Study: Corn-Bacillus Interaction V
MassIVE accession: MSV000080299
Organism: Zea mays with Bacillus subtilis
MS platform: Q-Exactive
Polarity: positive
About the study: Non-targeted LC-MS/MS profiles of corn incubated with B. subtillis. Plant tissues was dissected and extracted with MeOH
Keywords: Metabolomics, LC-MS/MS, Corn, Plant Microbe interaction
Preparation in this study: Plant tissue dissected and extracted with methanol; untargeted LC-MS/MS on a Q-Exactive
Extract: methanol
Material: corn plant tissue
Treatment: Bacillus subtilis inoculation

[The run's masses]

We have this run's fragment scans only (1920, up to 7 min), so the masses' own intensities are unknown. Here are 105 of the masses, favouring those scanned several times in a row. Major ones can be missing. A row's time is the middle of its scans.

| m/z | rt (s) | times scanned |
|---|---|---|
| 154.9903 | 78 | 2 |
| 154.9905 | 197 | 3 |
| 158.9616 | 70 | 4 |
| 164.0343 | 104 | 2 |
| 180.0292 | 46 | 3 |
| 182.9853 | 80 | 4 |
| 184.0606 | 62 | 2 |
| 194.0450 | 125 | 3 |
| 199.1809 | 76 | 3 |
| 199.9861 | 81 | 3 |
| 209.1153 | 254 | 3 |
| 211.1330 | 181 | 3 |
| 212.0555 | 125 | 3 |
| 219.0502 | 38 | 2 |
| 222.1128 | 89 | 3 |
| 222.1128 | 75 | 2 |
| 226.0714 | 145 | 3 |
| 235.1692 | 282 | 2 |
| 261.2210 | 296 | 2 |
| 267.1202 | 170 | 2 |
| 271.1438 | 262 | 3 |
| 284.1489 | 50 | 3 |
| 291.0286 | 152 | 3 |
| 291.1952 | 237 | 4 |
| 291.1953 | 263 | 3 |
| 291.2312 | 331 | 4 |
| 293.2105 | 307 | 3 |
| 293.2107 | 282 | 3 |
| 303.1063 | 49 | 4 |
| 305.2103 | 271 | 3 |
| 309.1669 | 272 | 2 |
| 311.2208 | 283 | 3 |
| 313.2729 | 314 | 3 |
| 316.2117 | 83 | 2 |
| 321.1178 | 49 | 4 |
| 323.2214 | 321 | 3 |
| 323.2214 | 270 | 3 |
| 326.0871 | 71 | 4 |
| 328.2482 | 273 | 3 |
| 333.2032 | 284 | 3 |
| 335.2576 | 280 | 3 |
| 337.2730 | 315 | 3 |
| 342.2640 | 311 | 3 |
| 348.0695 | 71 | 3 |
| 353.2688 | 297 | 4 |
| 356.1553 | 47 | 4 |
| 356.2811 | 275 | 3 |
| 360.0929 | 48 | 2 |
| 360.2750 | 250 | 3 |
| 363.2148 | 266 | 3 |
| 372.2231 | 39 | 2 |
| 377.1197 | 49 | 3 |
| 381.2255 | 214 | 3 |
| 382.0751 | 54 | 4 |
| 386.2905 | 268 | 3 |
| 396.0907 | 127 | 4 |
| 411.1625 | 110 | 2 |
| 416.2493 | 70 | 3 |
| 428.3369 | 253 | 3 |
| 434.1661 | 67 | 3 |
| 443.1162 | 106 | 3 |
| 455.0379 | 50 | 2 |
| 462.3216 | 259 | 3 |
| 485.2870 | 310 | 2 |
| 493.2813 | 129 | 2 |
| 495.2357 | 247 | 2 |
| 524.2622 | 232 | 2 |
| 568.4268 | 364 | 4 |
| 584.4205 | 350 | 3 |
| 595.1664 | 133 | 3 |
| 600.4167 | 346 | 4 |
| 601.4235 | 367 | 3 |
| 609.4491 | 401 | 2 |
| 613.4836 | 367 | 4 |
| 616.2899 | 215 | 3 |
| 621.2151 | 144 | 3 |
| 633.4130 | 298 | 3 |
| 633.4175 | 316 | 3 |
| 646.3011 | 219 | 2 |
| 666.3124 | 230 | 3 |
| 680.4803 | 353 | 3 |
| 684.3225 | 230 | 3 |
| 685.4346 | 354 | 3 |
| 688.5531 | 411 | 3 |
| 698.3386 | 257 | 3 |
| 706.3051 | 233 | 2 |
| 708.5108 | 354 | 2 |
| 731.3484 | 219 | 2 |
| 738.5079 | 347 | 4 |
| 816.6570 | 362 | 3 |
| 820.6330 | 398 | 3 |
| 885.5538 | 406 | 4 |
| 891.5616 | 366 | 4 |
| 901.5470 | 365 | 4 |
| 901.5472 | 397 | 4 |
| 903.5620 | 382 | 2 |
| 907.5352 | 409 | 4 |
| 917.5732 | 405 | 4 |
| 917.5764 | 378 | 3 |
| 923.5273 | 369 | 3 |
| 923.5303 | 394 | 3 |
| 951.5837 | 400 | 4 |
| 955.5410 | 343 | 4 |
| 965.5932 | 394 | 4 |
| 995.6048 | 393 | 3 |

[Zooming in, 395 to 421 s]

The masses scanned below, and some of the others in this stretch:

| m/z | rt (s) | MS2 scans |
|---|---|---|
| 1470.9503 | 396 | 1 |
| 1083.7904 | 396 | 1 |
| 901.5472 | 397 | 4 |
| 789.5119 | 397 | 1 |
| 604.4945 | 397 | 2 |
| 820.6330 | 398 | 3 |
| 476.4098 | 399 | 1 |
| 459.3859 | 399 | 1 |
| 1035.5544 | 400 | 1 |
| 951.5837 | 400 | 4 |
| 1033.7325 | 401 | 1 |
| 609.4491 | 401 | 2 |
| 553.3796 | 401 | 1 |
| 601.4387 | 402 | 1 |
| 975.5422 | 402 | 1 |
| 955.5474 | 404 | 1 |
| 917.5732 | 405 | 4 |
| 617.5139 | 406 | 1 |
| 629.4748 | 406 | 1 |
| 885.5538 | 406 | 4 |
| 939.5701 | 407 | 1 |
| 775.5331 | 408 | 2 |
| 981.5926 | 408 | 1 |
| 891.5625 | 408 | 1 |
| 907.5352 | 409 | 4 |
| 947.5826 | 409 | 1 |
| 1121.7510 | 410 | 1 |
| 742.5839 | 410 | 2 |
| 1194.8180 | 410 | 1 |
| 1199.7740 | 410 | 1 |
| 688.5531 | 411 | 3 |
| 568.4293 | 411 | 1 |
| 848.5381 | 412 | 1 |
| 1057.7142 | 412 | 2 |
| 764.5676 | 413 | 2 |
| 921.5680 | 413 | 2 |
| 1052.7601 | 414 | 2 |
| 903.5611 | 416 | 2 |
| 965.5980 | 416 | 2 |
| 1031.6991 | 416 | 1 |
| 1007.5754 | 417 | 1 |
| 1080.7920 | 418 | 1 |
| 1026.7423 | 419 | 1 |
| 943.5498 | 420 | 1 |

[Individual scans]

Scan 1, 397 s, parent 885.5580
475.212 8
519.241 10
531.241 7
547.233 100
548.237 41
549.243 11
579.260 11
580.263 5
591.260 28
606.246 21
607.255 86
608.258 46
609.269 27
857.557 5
Ion C55H73N4O6+, likely [M+H]+ of C55H72N4O6; structure open. Likely class: Tetrapyrroles and derivatives. This scan alone may not settle the call.
Assigned peaks:
- 857.557 C54H73N4O5+ (CO lost)
- 609.269 C35H37N4O6+
- 607.255 C35H35N4O6+
- 606.246 C35H34N4O6+•
- 591.260 C35H35N4O5+
- 579.260 C34H35N4O5+
- 547.233 C33H31N4O4+
- 531.241 C33H31N4O3+
- 519.241 C32H31N4O3+

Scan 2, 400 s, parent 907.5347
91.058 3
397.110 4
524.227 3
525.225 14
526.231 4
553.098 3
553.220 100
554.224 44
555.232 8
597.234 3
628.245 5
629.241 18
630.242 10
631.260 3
Appears at about the same time as scan 1, and the two masses fit one molecule, C55H72N4O6, as [M+H]+ there and [M+Na]+ here. So this ion is probably C55H72N4NaO6+.
Ranked candidates for C55H72N4O6 [M+Na]+:
- Pheophytin-b, C=Cc1c(C)c2cc3nc(c4c5[nH]c(cc6nc(cc1[nH]2)C(C=O)=C6CC)c(C)c5C(=O)C4C(=O)OC)C(CCC(=O)OCC=C(C)CCCC(C)CCCC(C)CCCC(C)C)C3C 13%
- none of these 87%

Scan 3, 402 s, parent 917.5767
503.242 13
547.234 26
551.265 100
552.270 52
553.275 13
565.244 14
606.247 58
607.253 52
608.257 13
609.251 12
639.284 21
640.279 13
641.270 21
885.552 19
Losses from the precursor: CH4O to 885.552. Formula: undetermined. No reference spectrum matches.

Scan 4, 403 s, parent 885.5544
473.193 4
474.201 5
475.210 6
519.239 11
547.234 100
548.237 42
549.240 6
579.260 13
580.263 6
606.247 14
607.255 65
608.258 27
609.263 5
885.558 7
Ion C55H73N4O6+, likely [M+H]+ of C55H72N4O6; structure open. Likely class: Tetrapyrroles and derivatives.
Assigned peaks:
- 885.558 C55H73N4O6+ precursor
- 607.255 C35H35N4O6+
- 606.247 C35H34N4O6+•
- 579.260 C34H35N4O5+
- 547.234 C33H31N4O4+
- 519.239 C32H31N4O3+
- 474.201 C27H28N3O5+
- 473.193 C29H29O6+

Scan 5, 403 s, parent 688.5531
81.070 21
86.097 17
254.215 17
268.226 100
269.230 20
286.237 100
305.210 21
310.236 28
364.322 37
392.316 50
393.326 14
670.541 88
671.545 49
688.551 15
Losses from the precursor: H2O to 670.541. Formula candidates: C42H74NO6+, score 0.80. The first would be C42H73NO6 as [M+H]+. Under C42H74NO6+: assigned ions: 670.541 C42H72NO5+, 392.316 C24H42NO3+, 364.322 C23H42NO2+, 310.236 C18H32NO3+, 305.210 C19H29O3+, 286.237 C16H32NO3+, 268.226 C16H30NO2+, 86.097 C5H12N+, 81.070 C6H9+. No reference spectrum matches.

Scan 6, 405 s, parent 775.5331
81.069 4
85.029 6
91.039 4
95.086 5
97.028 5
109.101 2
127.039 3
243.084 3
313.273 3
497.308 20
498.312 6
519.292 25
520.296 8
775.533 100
Ion formula probably C43H76NaO10+. This scan alone may not settle the call.
Assigned peaks:
- 775.533 C43H76NaO10+ precursor
- 519.292 C27H44NaO8+
- 313.273 C19H37O3+
- 243.084 C9H16NaO6+
- 127.039 C6H7O3+
- 109.101 C8H13+
- 97.028 C5H5O2+
- 95.086 C7H11+
- 91.039 C3H7O3+
- 85.029 C4H5O2+
- 81.069 C6H9+

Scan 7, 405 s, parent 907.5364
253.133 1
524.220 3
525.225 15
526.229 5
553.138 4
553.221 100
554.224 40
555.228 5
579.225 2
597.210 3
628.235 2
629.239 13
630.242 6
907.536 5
Elutes with scan 1, and together they fit one molecule, C55H72N4O6, as [M+H]+ there and [M+Na]+ here. So this ion is probably C55H72N4NaO6+.
Ranked candidates for C55H72N4O6 [M+Na]+:
- Pheophytin-b, C=Cc1c(C)c2cc3nc(c4c5[nH]c(cc6nc(cc1[nH]2)C(C=O)=C6CC)c(C)c5C(=O)C4C(=O)OC)C(CCC(=O)OCC=C(C)CCCC(C)CCCC(C)CCCC(C)C)C3C 13%
- none of these 87%

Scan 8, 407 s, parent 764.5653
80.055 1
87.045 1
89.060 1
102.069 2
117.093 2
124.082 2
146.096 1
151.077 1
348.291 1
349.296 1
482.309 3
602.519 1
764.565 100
Likely the lipid HexCer 36:2;O3 (C42H79NO9, [M+Na]+). This scan alone may not settle the call.
Assigned peaks:
- 764.565 C42H79NNaO9+ precursor
- 348.291 C22H38NO2+
- 146.096 C10H12N+
- 87.045 C4H7O2+

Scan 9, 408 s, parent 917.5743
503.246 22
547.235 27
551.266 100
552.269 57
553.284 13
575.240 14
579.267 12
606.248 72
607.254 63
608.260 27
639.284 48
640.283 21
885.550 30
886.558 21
Losses from the precursor: CH4O to 885.550. Formula: undetermined. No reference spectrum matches.

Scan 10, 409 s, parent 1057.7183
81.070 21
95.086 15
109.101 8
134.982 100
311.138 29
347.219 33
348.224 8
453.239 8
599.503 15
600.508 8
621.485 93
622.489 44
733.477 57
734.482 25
Low-mass fragments fit 109.101 C8H13+, 95.086 C7H11+, 81.070 C6H9+. Formula: undetermined. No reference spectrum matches.

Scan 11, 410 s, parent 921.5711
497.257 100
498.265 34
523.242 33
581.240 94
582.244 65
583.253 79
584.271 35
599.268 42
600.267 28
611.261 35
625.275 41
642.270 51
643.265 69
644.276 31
Formula: undetermined. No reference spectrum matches.

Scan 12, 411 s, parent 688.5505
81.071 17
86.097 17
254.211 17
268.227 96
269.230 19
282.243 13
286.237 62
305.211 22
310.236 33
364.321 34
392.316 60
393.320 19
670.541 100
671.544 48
Formula C42H73NO6 ([M+H]+), rings plus double bonds: 7. No structure assigned.
Assigned peaks:
- 670.541 C42H72NO5+ (H2O lost)
- 392.316 C24H42NO3+
- 364.321 C23H42NO2+
- 310.236 C18H32NO3+
- 305.211 C19H29O3+
- 286.237 C16H32NO3+
- 282.243 C17H32NO2+
- 268.227 C16H30NO2+
- 254.211 C15H28NO2+
- 86.097 C5H12N+
- 81.071 C6H9+

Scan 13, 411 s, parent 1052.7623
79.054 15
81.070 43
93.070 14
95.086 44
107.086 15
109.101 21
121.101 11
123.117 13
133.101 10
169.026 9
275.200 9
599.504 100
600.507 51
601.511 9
Low-mass fragments fit 133.101 C10H13+, 123.117 C9H15+, 109.101 C8H13+, 107.086 C8H11+, 95.086 C7H11+, 93.070 C7H9+, 81.070 C6H9+, 79.054 C6H7+. Formula: undetermined. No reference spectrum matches.

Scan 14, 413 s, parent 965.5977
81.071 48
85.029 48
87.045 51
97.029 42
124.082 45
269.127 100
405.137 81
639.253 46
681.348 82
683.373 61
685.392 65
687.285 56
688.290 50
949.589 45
Low-mass fragments fit 97.029 C5H5O2+, 87.045 C4H7O2+, 85.029 C4H5O2+, 81.071 C6H9+. Formula: undetermined. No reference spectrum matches.

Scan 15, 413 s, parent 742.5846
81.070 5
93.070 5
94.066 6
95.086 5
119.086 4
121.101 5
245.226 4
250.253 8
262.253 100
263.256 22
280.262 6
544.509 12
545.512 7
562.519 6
Appears at about the same time as scan 8, and the two masses fit one molecule, C42H79NO9, as [M+Na]+ there and [M+H]+ here. [M+H]+ of HexCer 36:2;O3, C42H79NO9.
Assigned peaks:
- 562.519 C36H68NO3+
- 545.512 C33H69O5+
- 544.509 C36H66NO2+
- 280.262 C18H34NO+
- 262.253 C18H32N+
- 250.253 C17H32N+
- 119.086 C9H11+
- 95.086 C7H11+
- 94.066 C6H8N+
- 93.070 C7H9+
- 81.070 C6H9+

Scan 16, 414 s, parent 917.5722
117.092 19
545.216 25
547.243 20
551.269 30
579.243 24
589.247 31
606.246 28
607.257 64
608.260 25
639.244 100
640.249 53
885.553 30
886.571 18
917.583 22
Ion formula probably C50H81N2O13+.

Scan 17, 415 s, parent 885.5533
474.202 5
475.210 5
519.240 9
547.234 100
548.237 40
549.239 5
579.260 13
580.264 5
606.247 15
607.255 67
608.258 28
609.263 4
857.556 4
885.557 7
Ion C55H73N4O6+, likely [M+H]+ of C55H72N4O6; structure open. Likely class: Tetrapyrroles and derivatives.
Assigned peaks:
- 885.557 C55H73N4O6+ precursor
- 607.255 C35H35N4O6+
- 606.247 C35H34N4O6+•
- 579.260 C34H35N4O5+
- 547.234 C33H31N4O4+
- 519.240 C32H31N4O3+
- 474.202 C27H28N3O5+

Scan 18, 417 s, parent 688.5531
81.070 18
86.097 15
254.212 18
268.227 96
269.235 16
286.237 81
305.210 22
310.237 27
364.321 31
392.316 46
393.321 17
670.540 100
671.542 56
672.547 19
Losses from the precursor: H2O to 670.540. Formula candidates: C42H74NO6+, score 0.82. The first would be C42H73NO6 as [M+H]+. Under C42H74NO6+: fragment formulas: 670.540 C42H72NO5+, 392.316 C24H42NO3+, 364.321 C23H42NO2+, 310.237 C18H32NO3+, 305.210 C19H29O3+, 286.237 C16H32NO3+, 268.227 C16H30NO2+, 254.212 C15H28NO2+, 86.097 C5H12N+, 81.070 C6H9+. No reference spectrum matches.

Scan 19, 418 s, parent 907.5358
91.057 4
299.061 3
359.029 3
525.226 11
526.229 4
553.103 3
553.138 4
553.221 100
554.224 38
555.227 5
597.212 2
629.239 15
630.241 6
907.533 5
This mass peaks at the same time as that of scan 1, and together they fit one molecule, C55H72N4O6, as [M+H]+ there and [M+Na]+ here. So this ion is probably C55H72N4NaO6+.
Ranked candidates for C55H72N4O6 [M+Na]+:
- Pheophytin-b, C=Cc1c(C)c2cc3nc(c4c5[nH]c(cc6nc(cc1[nH]2)C(C=O)=C6CC)c(C)c5C(=O)C4C(=O)OC)C(CCC(=O)OCC=C(C)CCCC(C)CCCC(C)CCCC(C)C)C3C 13%
- none of these 87%

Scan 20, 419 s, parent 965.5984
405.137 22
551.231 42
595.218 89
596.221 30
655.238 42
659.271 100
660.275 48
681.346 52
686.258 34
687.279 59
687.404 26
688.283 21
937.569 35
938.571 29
Losses from the precursor: C2H4 to 937.569. Formula: undetermined. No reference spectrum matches.

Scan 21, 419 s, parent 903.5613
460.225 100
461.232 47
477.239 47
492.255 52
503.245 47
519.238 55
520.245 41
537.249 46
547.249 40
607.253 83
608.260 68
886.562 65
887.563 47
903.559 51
[M+H]+ of C55H74N4O7; a weak lead is C=Cc1c(C)c2cc3nc(c4c5nc(cc6[nH]c(cc1[nH]2)c(C)c6CC)C(C)=C5C(=O)OC4(O)C(=O)OC)C(CCC(=O)OCC=C(C)CCCC(C)CCCC(C)CCCC(C)C)C3C or something close to it. Likely class: Tetrapyrroles and derivatives. This scan alone may not settle the call.
Assigned peaks:
- 903.559 C55H75N4O7+ precursor
- 886.562 C55H74N4O6+•
- 608.260 C35H36N4O6+•
- 607.253 C35H35N4O6+
- 547.249 C36H35O5+
- 537.249 C32H33N4O4+
- 520.245 C29H34N3O6+
- 492.255 C33H34NO3+
- 477.239 C28H33N2O5+

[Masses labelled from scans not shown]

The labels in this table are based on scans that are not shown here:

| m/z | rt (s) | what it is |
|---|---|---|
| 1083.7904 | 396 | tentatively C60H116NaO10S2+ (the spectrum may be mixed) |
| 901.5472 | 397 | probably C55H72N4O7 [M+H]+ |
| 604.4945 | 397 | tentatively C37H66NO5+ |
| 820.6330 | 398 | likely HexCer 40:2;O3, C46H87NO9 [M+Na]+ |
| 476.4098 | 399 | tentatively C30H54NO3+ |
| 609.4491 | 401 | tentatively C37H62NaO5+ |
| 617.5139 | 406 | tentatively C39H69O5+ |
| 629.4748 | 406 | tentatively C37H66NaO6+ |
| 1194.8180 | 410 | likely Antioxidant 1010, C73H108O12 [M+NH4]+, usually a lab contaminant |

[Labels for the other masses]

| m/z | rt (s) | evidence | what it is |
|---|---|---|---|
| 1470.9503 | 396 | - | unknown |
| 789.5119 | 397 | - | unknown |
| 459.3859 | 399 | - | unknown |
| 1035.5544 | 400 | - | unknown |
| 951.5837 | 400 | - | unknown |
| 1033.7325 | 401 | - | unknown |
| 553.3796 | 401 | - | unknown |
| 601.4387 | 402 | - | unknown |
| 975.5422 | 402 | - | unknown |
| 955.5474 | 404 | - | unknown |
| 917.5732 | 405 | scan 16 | tentatively C50H81N2O13+ |
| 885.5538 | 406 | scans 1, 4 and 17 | probably C55H72N4O6 [M+H]+ |
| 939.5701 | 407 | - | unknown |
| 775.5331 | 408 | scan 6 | tentatively C43H76NaO10+ |
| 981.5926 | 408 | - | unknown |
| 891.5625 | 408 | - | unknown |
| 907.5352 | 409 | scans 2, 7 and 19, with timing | probably [M+Na]+ of the molecule that gives 885.5538 (C55H72N4O6) |
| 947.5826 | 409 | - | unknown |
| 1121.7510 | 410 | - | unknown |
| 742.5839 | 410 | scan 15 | HexCer 36:2;O3, C42H79NO9 [M+H]+ |
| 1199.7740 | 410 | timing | probably [M+Na]+ of the molecule that gives 1194.8180 (likely Antioxidant 1010), usually a lab contaminant |
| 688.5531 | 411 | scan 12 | probably C42H73NO6 [M+H]+ |
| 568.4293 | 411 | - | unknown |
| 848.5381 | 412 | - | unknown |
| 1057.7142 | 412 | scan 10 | unknown |
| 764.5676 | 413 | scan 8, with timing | probably [M+Na]+ of the molecule that gives 742.5839 (HexCer 36:2;O3) |
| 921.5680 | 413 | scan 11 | unknown |
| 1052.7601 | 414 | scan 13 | unknown |
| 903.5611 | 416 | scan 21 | tentatively C=Cc1c(C)c2cc3nc(c4c5nc(cc6[nH]c(cc1[nH]2)c(C)c6CC)C(C)=C5C(=O)OC4(O)C(=O)OC)C(CCC(=O)OCC=C(C)CCCC(C)CCCC(C)CCCC(C)C)C3C or an isomer, C55H74N4O7 [M+H]+ |
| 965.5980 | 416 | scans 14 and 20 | unknown |
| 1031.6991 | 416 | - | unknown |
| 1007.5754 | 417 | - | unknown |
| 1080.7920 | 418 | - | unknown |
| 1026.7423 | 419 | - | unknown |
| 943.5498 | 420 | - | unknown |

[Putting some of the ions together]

- At 406 s, 2 masses probably come from one molecule, C55H72N4O6: 885.5538 [M+H]+ and 907.5352 [M+Na]+.
- At 410 s, 2 masses probably come from one molecule, HexCer 36:2;O3 (C42H79NO9): 742.5839 [M+H]+ and 764.5676 [M+Na]+.
- At 410 s, 2 masses probably come from one molecule, likely Antioxidant 1010 (C73H108O12), usually a lab contaminant: 1194.8180 [M+NH4]+ and 1199.7740 [M+Na]+.